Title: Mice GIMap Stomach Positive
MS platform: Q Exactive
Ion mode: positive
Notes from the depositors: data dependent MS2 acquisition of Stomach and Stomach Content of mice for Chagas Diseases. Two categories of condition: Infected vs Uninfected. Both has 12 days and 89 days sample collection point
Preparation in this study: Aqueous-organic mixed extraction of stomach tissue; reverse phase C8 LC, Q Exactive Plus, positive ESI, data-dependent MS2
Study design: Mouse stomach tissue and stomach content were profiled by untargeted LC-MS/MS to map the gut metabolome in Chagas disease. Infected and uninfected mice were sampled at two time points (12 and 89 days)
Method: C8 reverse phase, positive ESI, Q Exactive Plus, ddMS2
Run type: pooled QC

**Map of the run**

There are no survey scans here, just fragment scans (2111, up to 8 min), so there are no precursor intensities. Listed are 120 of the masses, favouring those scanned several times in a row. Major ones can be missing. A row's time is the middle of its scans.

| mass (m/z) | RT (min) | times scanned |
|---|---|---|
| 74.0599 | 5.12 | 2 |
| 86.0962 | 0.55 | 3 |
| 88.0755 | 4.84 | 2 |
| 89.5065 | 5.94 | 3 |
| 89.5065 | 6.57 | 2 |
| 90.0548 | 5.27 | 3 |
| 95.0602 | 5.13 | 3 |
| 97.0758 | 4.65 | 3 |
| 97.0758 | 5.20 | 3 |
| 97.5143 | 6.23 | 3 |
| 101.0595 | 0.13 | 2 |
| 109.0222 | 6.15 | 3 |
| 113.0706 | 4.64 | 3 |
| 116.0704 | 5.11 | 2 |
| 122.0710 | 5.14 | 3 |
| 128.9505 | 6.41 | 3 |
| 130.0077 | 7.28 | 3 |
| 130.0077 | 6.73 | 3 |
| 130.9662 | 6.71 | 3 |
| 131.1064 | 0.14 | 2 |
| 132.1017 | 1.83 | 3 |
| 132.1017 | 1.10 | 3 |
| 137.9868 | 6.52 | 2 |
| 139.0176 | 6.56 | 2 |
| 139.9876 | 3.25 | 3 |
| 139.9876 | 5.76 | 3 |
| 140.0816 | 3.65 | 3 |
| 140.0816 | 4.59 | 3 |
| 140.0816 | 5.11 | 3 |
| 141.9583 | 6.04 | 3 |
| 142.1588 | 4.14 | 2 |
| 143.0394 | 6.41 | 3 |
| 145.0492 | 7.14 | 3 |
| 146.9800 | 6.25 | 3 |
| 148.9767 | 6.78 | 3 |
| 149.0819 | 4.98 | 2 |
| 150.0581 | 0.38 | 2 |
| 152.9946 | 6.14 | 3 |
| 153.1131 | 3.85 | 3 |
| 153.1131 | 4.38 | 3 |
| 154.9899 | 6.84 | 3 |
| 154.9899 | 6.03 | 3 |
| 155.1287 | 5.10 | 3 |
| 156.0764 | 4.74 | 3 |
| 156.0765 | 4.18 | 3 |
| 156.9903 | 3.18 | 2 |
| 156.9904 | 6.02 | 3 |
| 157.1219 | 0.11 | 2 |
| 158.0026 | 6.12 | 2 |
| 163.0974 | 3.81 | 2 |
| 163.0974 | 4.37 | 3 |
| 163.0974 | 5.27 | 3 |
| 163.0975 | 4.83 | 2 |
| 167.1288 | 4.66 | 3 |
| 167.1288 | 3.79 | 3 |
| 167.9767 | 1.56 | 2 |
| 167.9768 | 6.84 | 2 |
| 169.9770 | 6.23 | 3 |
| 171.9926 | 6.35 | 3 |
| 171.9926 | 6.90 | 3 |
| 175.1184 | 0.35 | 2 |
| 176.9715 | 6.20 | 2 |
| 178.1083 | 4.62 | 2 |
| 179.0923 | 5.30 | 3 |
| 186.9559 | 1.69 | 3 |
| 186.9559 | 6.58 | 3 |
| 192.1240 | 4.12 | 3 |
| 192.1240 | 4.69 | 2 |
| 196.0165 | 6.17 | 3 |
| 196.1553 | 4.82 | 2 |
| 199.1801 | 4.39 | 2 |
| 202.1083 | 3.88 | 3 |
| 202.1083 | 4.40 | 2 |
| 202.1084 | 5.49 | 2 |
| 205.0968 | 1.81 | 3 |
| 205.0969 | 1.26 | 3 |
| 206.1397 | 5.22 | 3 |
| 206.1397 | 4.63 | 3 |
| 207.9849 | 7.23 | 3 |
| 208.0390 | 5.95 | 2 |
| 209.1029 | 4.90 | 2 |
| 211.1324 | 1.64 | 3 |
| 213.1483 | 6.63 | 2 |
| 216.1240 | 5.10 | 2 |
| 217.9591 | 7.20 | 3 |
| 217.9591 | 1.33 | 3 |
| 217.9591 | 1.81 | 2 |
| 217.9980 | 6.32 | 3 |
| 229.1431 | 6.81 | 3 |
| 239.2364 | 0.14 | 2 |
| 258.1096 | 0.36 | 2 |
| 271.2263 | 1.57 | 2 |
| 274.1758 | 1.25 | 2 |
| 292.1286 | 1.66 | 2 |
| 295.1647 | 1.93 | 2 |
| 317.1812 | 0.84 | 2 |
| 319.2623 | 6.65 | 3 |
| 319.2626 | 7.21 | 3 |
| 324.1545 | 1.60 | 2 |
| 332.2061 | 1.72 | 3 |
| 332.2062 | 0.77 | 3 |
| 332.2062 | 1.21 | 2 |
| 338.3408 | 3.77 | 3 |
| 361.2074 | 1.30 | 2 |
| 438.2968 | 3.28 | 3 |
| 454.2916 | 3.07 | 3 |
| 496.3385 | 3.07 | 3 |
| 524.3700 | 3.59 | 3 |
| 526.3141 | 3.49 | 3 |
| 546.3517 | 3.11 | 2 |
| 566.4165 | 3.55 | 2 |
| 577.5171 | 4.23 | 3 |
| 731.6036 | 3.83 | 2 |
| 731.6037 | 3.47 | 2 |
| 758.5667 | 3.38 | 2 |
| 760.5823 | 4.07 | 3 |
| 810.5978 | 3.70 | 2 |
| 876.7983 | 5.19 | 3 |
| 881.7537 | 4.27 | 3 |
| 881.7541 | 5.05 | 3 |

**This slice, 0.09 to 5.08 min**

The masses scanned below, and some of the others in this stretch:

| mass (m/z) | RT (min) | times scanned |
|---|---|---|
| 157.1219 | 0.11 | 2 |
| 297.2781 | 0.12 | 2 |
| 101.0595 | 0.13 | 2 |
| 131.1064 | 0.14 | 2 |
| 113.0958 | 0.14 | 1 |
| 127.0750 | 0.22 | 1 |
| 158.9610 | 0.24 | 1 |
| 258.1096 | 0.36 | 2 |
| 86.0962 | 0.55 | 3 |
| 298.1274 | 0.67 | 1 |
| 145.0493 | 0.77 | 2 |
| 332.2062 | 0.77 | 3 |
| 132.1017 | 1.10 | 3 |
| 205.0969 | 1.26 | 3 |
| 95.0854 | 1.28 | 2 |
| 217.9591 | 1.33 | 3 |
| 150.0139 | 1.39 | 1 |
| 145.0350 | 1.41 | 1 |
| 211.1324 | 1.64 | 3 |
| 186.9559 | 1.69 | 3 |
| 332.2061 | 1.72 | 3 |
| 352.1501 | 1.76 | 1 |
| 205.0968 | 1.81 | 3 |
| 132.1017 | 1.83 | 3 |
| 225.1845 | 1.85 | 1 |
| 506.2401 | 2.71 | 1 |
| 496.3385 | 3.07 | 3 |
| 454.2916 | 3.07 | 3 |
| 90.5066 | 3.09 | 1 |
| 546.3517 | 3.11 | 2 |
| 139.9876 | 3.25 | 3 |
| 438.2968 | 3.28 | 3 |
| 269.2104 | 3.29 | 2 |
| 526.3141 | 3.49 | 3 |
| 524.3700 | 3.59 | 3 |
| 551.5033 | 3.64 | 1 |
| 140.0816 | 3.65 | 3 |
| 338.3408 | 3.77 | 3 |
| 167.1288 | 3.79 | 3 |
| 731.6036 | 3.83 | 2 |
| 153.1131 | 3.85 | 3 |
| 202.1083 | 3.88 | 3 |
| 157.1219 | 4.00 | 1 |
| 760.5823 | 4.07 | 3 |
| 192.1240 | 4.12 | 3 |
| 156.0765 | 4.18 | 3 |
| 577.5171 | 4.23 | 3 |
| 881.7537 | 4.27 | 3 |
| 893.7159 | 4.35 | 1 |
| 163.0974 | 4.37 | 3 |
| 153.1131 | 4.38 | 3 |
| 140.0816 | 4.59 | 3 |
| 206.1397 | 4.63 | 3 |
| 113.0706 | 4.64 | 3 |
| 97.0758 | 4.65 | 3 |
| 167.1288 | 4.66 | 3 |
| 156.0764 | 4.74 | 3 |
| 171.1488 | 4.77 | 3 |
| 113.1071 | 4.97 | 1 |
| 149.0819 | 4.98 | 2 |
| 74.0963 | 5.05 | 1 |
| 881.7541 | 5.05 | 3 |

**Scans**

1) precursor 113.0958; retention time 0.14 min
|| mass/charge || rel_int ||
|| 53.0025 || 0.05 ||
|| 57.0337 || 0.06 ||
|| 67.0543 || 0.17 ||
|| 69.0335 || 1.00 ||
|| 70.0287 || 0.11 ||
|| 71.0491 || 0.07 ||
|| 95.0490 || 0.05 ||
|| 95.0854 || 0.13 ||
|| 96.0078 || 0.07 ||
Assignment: Ion C7H13O+, likely [M+H]+ of C7H12O; structure open. (p = 0.84).
Peak assignments: 57.0337: C3H5O+ loss of C4H8 | 67.0543: C5H7+ loss of C2H6O | 69.0335: C4H5O+ loss of C3H8 | 71.0491: C4H7O+ loss of C3H6 | 95.0854: C7H11+ loss of H2O
Chance of each structure for C7H12O [M+H]+: 4-Heptenal, CCC=CCCC=O, p=0.26 | 2-methylcyclohexanone, CC1CCCCC1=O, p=0.07 | 1-Hepten-3-one, C=CC(=O)CCCC, p=0.05 | 1,6-Heptadien-4-ol, C=CCC(O)CC=C, p=0.03 | something else, p=0.59

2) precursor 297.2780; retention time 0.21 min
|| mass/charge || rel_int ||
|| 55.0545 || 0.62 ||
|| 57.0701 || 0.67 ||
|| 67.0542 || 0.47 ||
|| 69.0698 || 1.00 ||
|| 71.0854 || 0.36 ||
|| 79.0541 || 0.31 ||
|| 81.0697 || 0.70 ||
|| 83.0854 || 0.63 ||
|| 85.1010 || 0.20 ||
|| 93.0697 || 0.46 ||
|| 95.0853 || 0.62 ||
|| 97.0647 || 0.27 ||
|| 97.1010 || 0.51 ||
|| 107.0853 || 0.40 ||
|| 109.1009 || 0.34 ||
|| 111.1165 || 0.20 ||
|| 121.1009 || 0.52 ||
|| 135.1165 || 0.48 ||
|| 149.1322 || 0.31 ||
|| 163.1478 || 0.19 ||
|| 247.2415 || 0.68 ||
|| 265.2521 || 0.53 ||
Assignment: Tentatively the lipid FA 18:1 methyl ester (C19H36O2, [M+H]+). (p = 0.65).
Peak assignments: 55.0545: C4H7+ | 57.0701: C4H9+ | 67.0542: C5H7+ | 69.0698: C5H9+ | 71.0854: C5H11+ | 79.0541: C6H7+ | 81.0697: C6H9+ | 83.0854: C6H11+ | 85.1010: C6H13+ | 93.0697: C7H9+ | 95.0853: C7H11+ | 97.0647: C6H9O+ | 97.1010: C7H13+ | 107.0853: C8H11+ | 109.1009: C8H13+ | 111.1165: C8H15+ | 121.1009: C9H13+ | 135.1165: C10H15+ | 149.1322: C11H17+ | 163.1478: C12H19+ | 247.2415: C18H31+ | 265.2521: C18H33O+ loss of CH4O

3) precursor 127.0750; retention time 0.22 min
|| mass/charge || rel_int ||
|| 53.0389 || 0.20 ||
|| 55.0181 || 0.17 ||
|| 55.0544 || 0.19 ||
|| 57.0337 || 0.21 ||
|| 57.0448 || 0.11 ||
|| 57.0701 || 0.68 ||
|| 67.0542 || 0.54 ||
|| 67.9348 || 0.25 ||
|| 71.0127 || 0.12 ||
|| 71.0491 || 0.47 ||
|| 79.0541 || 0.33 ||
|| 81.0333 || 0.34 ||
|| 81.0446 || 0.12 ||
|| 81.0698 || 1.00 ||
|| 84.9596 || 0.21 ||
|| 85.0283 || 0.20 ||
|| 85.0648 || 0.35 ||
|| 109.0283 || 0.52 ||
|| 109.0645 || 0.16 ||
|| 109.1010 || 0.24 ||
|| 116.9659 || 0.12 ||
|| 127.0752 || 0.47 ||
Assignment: Ion C7H11O2+, likely [M+H]+ of C7H10O2; structure open. (p = 0.84).
Peak assignments: 53.0389: C4H5+ loss of C3H6O2 | 55.0181: C3H3O+ loss of C4H8O | 55.0544: C4H7+ loss of C3H4O2 | 57.0337: C3H5O+ loss of C4H6O | 57.0701: C4H9+ loss of C3H2O2 | 67.0542: C5H7+ loss of C2H4O2 | 71.0127: C3H3O2+ loss of C4H8 | 71.0491: C4H7O+ loss of C3H4O | 79.0541: C6H7+ loss of CH4O2 | 81.0333: C5H5O+ loss of C2H6O | 81.0698: C6H9+ loss of CH2O2 | 85.0283: C4H5O2+ loss of C3H6 | 85.0648: C5H9O+ loss of C2H2O | 109.0645: C7H9O+ loss of H2O | 127.0752: C7H11O2+ (precursor)

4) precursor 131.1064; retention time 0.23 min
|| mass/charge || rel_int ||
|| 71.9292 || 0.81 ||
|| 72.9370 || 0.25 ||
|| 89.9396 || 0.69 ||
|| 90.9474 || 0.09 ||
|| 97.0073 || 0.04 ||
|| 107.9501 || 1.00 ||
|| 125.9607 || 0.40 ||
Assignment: Tentative composition C7H15O2+. Much of the strong signal is not assigned to this ion.

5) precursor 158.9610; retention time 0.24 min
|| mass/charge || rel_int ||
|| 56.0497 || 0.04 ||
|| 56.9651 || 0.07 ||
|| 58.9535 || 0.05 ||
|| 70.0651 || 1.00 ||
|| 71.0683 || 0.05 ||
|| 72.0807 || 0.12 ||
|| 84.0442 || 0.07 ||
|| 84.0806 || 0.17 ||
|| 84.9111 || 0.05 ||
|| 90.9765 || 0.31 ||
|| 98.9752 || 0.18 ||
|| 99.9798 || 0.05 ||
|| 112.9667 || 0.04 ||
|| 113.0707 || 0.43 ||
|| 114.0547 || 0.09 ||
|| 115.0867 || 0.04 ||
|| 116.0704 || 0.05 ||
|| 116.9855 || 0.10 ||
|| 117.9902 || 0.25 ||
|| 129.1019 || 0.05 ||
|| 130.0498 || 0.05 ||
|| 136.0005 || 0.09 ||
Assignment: Reads as iron adduct ion (FeC3H5NO3+). A better scan would help confirm this. (p = 0.95)

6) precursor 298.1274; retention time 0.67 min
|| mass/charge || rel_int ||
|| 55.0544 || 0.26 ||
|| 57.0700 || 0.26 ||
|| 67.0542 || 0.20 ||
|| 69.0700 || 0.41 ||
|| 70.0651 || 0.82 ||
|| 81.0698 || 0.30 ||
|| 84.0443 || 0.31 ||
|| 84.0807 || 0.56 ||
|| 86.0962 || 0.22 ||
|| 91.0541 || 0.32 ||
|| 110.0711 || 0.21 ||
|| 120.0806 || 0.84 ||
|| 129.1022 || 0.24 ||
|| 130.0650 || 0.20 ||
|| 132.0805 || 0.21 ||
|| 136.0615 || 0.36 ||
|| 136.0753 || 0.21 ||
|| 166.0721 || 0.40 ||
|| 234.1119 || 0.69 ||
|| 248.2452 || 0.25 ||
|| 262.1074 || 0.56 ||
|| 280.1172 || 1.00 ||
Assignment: Ion C14H20NO6+, likely [M+H]+ of C14H19NO6; structure open. A better scan would help confirm this. (p = 0.87).
Peak assignments: 55.0544: C4H7+ | 57.0700: C4H9+ | 67.0542: C5H7+ | 69.0700: C5H9+ | 70.0651: C4H8N+ | 81.0698: C6H9+ | 84.0443: C4H6NO+ | 84.0807: C5H10N+ | 86.0962: C5H12N+ | 91.0541: C7H7+ | 120.0806: C8H10N+ | 130.0650: C9H8N+ | 132.0805: C9H10N+ | 136.0753: C8H10NO+ | 234.1119: C13H16NO3+ loss of CH2O2 + H2O | 262.1074: C14H16NO4+ loss of 2 H2O | 280.1172: C14H18NO5+ loss of H2O
Chance of each structure for C14H19NO6 [M+H]+: O=C(O)C(Cc1ccccc1)NCC(=O)C(O)C(O)CO, p=0.14 | O=C(O)C(Cc1ccccc1)NCC1(O)OCC(O)C1O, p=0.11 | something else, p=0.75

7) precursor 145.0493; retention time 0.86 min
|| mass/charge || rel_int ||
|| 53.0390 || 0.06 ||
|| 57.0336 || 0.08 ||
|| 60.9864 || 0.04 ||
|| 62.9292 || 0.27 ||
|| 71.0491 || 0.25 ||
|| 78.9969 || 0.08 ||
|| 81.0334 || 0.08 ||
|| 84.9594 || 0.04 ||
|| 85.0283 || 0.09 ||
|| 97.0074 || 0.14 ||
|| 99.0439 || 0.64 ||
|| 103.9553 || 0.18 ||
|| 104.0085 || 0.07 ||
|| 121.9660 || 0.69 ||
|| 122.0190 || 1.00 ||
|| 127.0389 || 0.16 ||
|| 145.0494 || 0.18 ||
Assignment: The ion is C6H9O4+. Much of the strong signal is not assigned to this ion.

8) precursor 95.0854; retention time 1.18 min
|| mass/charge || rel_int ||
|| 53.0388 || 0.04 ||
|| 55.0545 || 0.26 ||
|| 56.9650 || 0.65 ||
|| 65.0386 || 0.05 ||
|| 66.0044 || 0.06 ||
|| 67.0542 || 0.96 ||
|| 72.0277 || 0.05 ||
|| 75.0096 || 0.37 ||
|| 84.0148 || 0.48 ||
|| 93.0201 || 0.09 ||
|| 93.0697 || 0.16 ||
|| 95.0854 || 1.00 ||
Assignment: The ion is C7H11+. May be an in-source fragment.

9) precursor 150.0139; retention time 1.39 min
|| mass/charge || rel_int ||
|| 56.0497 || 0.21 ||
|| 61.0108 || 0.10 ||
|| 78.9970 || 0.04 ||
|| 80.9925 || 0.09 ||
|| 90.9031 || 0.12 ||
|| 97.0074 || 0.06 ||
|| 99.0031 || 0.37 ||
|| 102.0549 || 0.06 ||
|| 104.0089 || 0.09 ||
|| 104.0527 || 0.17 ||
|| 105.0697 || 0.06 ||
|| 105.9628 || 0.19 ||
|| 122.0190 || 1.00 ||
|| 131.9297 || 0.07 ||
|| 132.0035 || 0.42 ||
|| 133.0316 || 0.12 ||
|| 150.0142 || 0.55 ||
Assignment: Mass differences fit H2O to 132.0035, CO to 122.0190. No formula scored well. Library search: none.

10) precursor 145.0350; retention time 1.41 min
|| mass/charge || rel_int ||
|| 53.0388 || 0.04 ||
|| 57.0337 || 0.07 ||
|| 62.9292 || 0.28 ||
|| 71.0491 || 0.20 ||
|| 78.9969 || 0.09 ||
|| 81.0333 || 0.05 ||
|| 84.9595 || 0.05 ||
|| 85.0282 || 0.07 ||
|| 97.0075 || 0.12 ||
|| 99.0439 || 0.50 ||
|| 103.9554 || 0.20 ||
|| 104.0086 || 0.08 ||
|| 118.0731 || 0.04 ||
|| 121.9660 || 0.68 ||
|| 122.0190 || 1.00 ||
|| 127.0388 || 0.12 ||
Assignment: Low-mass fragments fit 99.0439 C5H7O2+, 85.0282 C4H5O2+, 71.0491 C4H7O+. No formula scored well. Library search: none.

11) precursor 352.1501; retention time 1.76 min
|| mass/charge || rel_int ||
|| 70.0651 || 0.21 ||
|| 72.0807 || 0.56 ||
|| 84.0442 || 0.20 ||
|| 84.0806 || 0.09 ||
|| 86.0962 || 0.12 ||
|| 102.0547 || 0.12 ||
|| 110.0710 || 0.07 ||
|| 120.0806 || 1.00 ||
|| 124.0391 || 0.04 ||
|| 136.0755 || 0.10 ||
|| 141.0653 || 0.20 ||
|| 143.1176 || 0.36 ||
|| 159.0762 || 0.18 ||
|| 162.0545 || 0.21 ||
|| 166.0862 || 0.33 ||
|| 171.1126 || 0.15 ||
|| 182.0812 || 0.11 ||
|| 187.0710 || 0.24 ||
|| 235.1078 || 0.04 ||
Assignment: Tentatively Ala-Asp-Phe, CC(N)C(=O)NC(CC(=O)O)C(=O)NC(Cc1ccccc1)C(=O)O or a related isomer (C16H21N3O6, [M+H]+). (p = 0.52).
Peak assignments: 70.0651: C4H8N+ | 72.0807: C4H10N+ | 84.0442: C4H6NO+ | 84.0806: C5H10N+ | 86.0962: C5H12N+ | 102.0547: C4H8NO2+ | 110.0710: C5H8N3+ | 120.0806: C8H10N+ | 124.0391: C6H6NO2+ | 136.0755: C8H10NO+ | 141.0653: C6H9N2O2+ | 143.1176: C7H15N2O+ | 159.0762: C6H11N2O3+ | 162.0545: C9H8NO2+ | 166.0862: C9H12NO2+ | 171.1126: C8H15N2O2+ | 182.0812: C9H12NO3+ | 187.0710: C7H11N2O4+ | 235.1078: C12H15N2O3+
Chance of each structure for C16H21N3O6 [M+H]+: Ala-Asp-Phe, CC(N)C(=O)NC(CC(=O)O)C(=O)NC(Cc1ccccc1)C(=O)O, p=0.37 | something else, p=0.63

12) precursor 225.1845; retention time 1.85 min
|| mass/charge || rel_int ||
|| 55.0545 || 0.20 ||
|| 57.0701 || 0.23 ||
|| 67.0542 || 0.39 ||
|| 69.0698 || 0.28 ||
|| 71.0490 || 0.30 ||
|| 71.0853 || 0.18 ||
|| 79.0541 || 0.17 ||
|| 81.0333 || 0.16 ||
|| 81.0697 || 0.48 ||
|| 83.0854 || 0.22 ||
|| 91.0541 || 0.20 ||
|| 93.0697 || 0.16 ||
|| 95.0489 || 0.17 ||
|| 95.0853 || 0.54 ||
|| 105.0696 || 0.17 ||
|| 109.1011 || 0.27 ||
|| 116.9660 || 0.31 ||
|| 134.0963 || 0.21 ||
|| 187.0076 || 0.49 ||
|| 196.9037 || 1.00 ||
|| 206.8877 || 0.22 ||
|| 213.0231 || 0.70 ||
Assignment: Low-mass fragments fit 109.1011 C8H13+, 95.0853 C7H11+, 95.0489 C6H7O+, 93.0697 C7H9+, 83.0854 C6H11+, 81.0697 C6H9+, 81.0333 C5H5O+, 79.0541 C6H7+, 71.0853 C5H11+, 71.0490 C4H7O+, 69.0698 C5H9+, 67.0542 C5H7+, 57.0701 C4H9+, 55.0545 C4H7+. No formula scored well. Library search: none.

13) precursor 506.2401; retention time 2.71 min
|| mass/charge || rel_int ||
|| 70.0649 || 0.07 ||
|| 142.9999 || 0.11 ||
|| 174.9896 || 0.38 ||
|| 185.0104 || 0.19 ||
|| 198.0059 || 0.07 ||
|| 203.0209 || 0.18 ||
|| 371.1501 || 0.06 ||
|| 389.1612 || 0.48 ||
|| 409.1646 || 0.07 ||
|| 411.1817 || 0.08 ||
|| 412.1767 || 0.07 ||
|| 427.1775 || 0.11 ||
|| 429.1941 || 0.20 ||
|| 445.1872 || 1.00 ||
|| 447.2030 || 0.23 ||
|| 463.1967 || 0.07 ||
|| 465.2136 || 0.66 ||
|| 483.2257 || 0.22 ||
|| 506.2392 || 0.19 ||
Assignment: Low-mass fragments fit 70.0649 C4H8N+. Tentative formulas, best first: C26H37ClN3O5+, score 0.10. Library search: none.

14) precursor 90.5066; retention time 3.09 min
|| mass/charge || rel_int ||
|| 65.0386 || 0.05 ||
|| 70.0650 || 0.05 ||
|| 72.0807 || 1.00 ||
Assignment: No formula scored well. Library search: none.

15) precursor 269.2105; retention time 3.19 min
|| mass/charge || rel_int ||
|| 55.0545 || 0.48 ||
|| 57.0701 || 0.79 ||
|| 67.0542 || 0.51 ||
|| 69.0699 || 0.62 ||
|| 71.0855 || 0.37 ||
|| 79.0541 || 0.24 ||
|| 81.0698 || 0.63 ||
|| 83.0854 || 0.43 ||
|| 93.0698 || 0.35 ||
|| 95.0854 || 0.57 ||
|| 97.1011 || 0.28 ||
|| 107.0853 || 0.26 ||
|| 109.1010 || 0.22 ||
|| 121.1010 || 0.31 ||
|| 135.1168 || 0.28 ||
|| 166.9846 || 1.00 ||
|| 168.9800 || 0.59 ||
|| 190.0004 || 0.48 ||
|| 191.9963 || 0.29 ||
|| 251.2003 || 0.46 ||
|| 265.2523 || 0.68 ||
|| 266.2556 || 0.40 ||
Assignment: The ion is C16H29O3+. (p = 0.98).
Peak assignments: 55.0545: C4H7+ | 57.0701: C4H9+ | 67.0542: C5H7+ | 69.0699: C5H9+ | 71.0855: C5H11+ | 79.0541: C6H7+ | 81.0698: C6H9+ | 83.0854: C6H11+ | 93.0698: C7H9+ | 95.0854: C7H11+ | 97.1011: C7H13+ | 107.0853: C8H11+ | 109.1010: C8H13+ | 121.1010: C9H13+ | 135.1168: C10H15+ | 251.2003: C16H27O2+ loss of H2O
Chance of each structure for C16H28O3 [M+H]+: COC(C)(C)CCCC(C)CC=CC(C)=CC(=O)O, p=0.06 | something else, p=0.94

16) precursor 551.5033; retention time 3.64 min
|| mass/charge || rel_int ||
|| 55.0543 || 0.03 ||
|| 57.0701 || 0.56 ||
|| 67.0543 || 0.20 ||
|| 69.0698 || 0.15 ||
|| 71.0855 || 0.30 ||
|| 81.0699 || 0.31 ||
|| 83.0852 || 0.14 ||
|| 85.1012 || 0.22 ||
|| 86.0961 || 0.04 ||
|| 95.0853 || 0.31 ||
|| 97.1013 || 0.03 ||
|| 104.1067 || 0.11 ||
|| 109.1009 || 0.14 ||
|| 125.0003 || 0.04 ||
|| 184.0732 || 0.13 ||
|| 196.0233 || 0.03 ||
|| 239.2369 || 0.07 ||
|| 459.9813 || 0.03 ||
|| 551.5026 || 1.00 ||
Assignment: Tentative composition C35H67O4+.
Peak assignments: 55.0543: C4H7+ | 57.0701: C4H9+ | 67.0543: C5H7+ | 69.0698: C5H9+ | 71.0855: C5H11+ | 81.0699: C6H9+ | 83.0852: C6H11+ | 85.1012: C6H13+ | 95.0853: C7H11+ | 97.1013: C7H13+ | 109.1009: C8H13+ | 239.2369: C16H31O+ | 551.5026: C35H67O4+ (precursor)

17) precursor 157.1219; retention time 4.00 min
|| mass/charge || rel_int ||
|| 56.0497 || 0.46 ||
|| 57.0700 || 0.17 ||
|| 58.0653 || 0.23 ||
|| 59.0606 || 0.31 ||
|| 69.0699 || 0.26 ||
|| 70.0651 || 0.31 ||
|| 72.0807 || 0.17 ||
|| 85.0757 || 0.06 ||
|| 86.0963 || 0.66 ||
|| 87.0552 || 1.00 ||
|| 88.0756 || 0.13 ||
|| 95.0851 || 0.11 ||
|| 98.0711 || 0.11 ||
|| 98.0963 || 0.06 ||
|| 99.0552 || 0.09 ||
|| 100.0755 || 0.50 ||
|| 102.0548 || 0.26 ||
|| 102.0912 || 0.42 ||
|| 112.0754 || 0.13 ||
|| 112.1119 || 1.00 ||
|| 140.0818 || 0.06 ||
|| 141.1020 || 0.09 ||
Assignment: Low-mass fragments fit 141.1020 C7H13N2O+, 112.1119 C7H14N+, 112.0754 C6H10NO+, 102.0912 C5H12NO+, 100.0755 C5H10NO+, 99.0552 C4H7N2O+, 98.0963 C6H12N+, 98.0711 C4H8N3+, 95.0851 C7H11+, 88.0756 C4H10NO+, 87.0552 C3H7N2O+, 86.0963 C5H12N+, 85.0757 C4H9N2+, 69.0699 C5H9+, 57.0700 C4H9+. Possible markers: 86.0963 (leucine or isoleucine immonium). No formula scored well. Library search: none.

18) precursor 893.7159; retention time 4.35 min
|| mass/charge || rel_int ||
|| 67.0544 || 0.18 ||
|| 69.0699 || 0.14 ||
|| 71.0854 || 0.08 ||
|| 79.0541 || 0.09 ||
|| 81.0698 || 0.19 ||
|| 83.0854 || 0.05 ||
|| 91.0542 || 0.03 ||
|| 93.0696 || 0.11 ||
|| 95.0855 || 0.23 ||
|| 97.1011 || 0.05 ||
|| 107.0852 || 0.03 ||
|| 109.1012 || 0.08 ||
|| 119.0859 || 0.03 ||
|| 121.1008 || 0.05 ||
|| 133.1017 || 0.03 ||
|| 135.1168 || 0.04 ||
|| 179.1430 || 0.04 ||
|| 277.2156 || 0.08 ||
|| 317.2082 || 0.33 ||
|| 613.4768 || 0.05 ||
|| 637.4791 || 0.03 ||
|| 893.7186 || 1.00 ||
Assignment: Ion C55H98NaO7+, likely [M+Na]+ of C55H98O7; structure open. (p = 0.74).
Peak assignments: 67.0544: C5H7+ | 69.0699: C5H9+ | 71.0854: C5H11+ | 79.0541: C6H7+ | 81.0698: C6H9+ | 83.0854: C6H11+ | 91.0542: C7H7+ | 93.0696: C7H9+ | 95.0855: C7H11+ | 97.1011: C7H13+ | 107.0852: C8H11+ | 109.1012: C8H13+ | 119.0859: C9H11+ | 121.1008: C9H13+ | 133.1017: C10H13+ | 135.1168: C10H15+ | 179.1430: C12H19O+ | 277.2156: C18H29O2+ | 317.2082: C18H30NaO3+ | 613.4768: C37H66NaO5+ | 637.4791: C39H66NaO5+ | 893.7186: C55H98NaO7+ (precursor)

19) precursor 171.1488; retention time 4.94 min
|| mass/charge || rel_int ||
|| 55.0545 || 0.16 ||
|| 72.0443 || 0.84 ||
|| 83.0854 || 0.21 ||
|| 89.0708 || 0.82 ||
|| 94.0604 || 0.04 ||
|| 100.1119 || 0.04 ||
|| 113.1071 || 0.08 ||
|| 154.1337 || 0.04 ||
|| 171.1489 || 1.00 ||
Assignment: Ion C9H19N2O+, likely [M+H]+ of C9H18N2O; structure open. (p = 0.89).
Peak assignments: 55.0545: C4H7+ | 72.0443: C3H6NO+ loss of C6H13N | 83.0854: C6H11+ loss of C3H8N2O | 89.0708: C3H9N2O+ loss of C6H10 | 100.1119: C6H14N+ loss of C3H5NO | 113.1071: C6H13N2+ loss of C3H6O | 171.1489: C9H19N2O+ (precursor)
Chance of each structure for C9H18N2O [M+H]+: 3-Cyclohexyl-1,1-dimethylurea, CN(C)C(=O)NC1CCCCC1, p=0.28 | something else, p=0.72

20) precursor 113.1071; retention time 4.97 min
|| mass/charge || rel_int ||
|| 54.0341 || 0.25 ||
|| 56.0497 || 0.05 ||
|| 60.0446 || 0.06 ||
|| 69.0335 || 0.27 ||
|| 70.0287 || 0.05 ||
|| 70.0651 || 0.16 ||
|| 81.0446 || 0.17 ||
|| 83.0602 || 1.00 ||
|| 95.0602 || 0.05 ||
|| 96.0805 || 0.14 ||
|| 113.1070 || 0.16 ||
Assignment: Ion C6H13N2+, likely [M+H]+ of C6H12N2; structure open. (p = 0.88).
Peak assignments: 54.0341: C3H4N+ loss of C3H9N | 56.0497: C3H6N+ loss of C3H7N | 70.0651: C4H8N+ loss of C2H5N | 83.0602: C4H7N2+ loss of C2H6 | 96.0805: C6H10N+ loss of NH3 | 113.1070: C6H13N2+ (precursor)

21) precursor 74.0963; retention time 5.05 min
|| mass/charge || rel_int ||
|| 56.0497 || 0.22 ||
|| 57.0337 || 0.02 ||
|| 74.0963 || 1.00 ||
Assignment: Tentative composition C4H12N+.

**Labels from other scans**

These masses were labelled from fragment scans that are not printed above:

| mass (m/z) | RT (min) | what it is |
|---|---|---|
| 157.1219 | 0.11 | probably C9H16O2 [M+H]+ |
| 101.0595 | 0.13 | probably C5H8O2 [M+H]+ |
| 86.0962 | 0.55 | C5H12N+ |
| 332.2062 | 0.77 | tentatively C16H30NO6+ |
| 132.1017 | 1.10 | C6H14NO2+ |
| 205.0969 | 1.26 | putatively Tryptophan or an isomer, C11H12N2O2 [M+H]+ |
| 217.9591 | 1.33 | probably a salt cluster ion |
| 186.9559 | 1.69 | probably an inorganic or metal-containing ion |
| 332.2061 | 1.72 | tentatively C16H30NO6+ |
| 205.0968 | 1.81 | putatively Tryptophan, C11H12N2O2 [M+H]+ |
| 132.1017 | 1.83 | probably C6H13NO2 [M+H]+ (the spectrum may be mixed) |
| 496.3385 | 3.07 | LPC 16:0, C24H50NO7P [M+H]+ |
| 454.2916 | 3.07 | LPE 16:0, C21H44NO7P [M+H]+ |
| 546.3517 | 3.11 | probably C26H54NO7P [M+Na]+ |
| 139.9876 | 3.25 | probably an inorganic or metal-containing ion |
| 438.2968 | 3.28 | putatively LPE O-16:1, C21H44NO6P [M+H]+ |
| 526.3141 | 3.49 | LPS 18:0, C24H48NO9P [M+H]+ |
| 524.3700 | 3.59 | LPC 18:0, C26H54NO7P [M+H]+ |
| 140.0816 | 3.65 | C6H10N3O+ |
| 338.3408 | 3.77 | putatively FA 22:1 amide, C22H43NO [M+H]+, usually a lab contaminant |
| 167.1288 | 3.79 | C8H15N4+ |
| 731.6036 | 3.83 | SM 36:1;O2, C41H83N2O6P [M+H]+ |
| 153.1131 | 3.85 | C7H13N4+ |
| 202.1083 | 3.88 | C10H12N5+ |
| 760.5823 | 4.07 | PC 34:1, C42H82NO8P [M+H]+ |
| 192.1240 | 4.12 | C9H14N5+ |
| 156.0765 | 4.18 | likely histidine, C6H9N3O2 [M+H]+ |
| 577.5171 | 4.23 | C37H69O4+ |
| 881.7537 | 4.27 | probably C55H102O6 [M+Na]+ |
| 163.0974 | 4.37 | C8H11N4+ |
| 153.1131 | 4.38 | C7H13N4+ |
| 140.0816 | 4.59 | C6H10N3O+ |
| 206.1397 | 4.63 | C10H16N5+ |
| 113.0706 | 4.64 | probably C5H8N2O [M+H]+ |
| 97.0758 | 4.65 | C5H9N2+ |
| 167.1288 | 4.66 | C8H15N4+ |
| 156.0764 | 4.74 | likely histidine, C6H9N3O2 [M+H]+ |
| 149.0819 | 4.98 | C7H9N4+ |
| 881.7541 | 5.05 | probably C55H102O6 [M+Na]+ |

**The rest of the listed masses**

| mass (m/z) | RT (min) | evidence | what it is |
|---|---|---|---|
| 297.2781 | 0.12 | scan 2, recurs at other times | tentatively FA 18:1 methyl ester, C19H36O2 [M+H]+ (perhaps background, or a peak's tail) |
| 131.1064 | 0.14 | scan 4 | tentatively C7H15O2+ (the spectrum may be mixed) |
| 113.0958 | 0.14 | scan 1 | probably C7H12O [M+H]+ |
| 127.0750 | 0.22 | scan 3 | probably C7H10O2 [M+H]+ |
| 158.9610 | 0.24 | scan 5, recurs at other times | probably an iron adduct ion (perhaps background, or a peak's tail) |
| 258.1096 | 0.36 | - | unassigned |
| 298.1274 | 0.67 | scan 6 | probably C14H19NO6 [M+H]+ |
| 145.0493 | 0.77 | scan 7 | probably C6H9O4+ (the spectrum may be mixed) |
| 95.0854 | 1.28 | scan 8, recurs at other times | probably C7H11+ (perhaps background, or a peak's tail) |
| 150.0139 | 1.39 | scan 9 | unassigned |
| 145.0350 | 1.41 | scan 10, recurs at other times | unassigned (perhaps background, or a peak's tail) |
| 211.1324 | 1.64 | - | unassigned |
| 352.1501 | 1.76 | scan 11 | tentatively Ala-Asp-Phe or an isomer, C16H21N3O6 [M+H]+ |
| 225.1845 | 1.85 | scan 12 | unassigned |
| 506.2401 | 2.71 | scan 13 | unassigned |
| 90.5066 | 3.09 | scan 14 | unassigned |
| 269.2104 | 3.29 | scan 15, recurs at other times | C16H29O3+ (perhaps background, or a peak's tail) |
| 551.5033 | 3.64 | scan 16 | tentatively C35H67O4+ |
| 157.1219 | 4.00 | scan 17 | unassigned |
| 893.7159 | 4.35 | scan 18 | probably C55H98O7 [M+Na]+ |
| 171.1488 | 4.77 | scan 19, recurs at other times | probably C9H18N2O [M+H]+ (perhaps background, or a peak's tail) |
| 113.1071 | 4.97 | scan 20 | probably C6H12N2 [M+H]+ |
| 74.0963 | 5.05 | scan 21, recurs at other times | tentatively C4H12N+ (perhaps background, or a peak's tail) |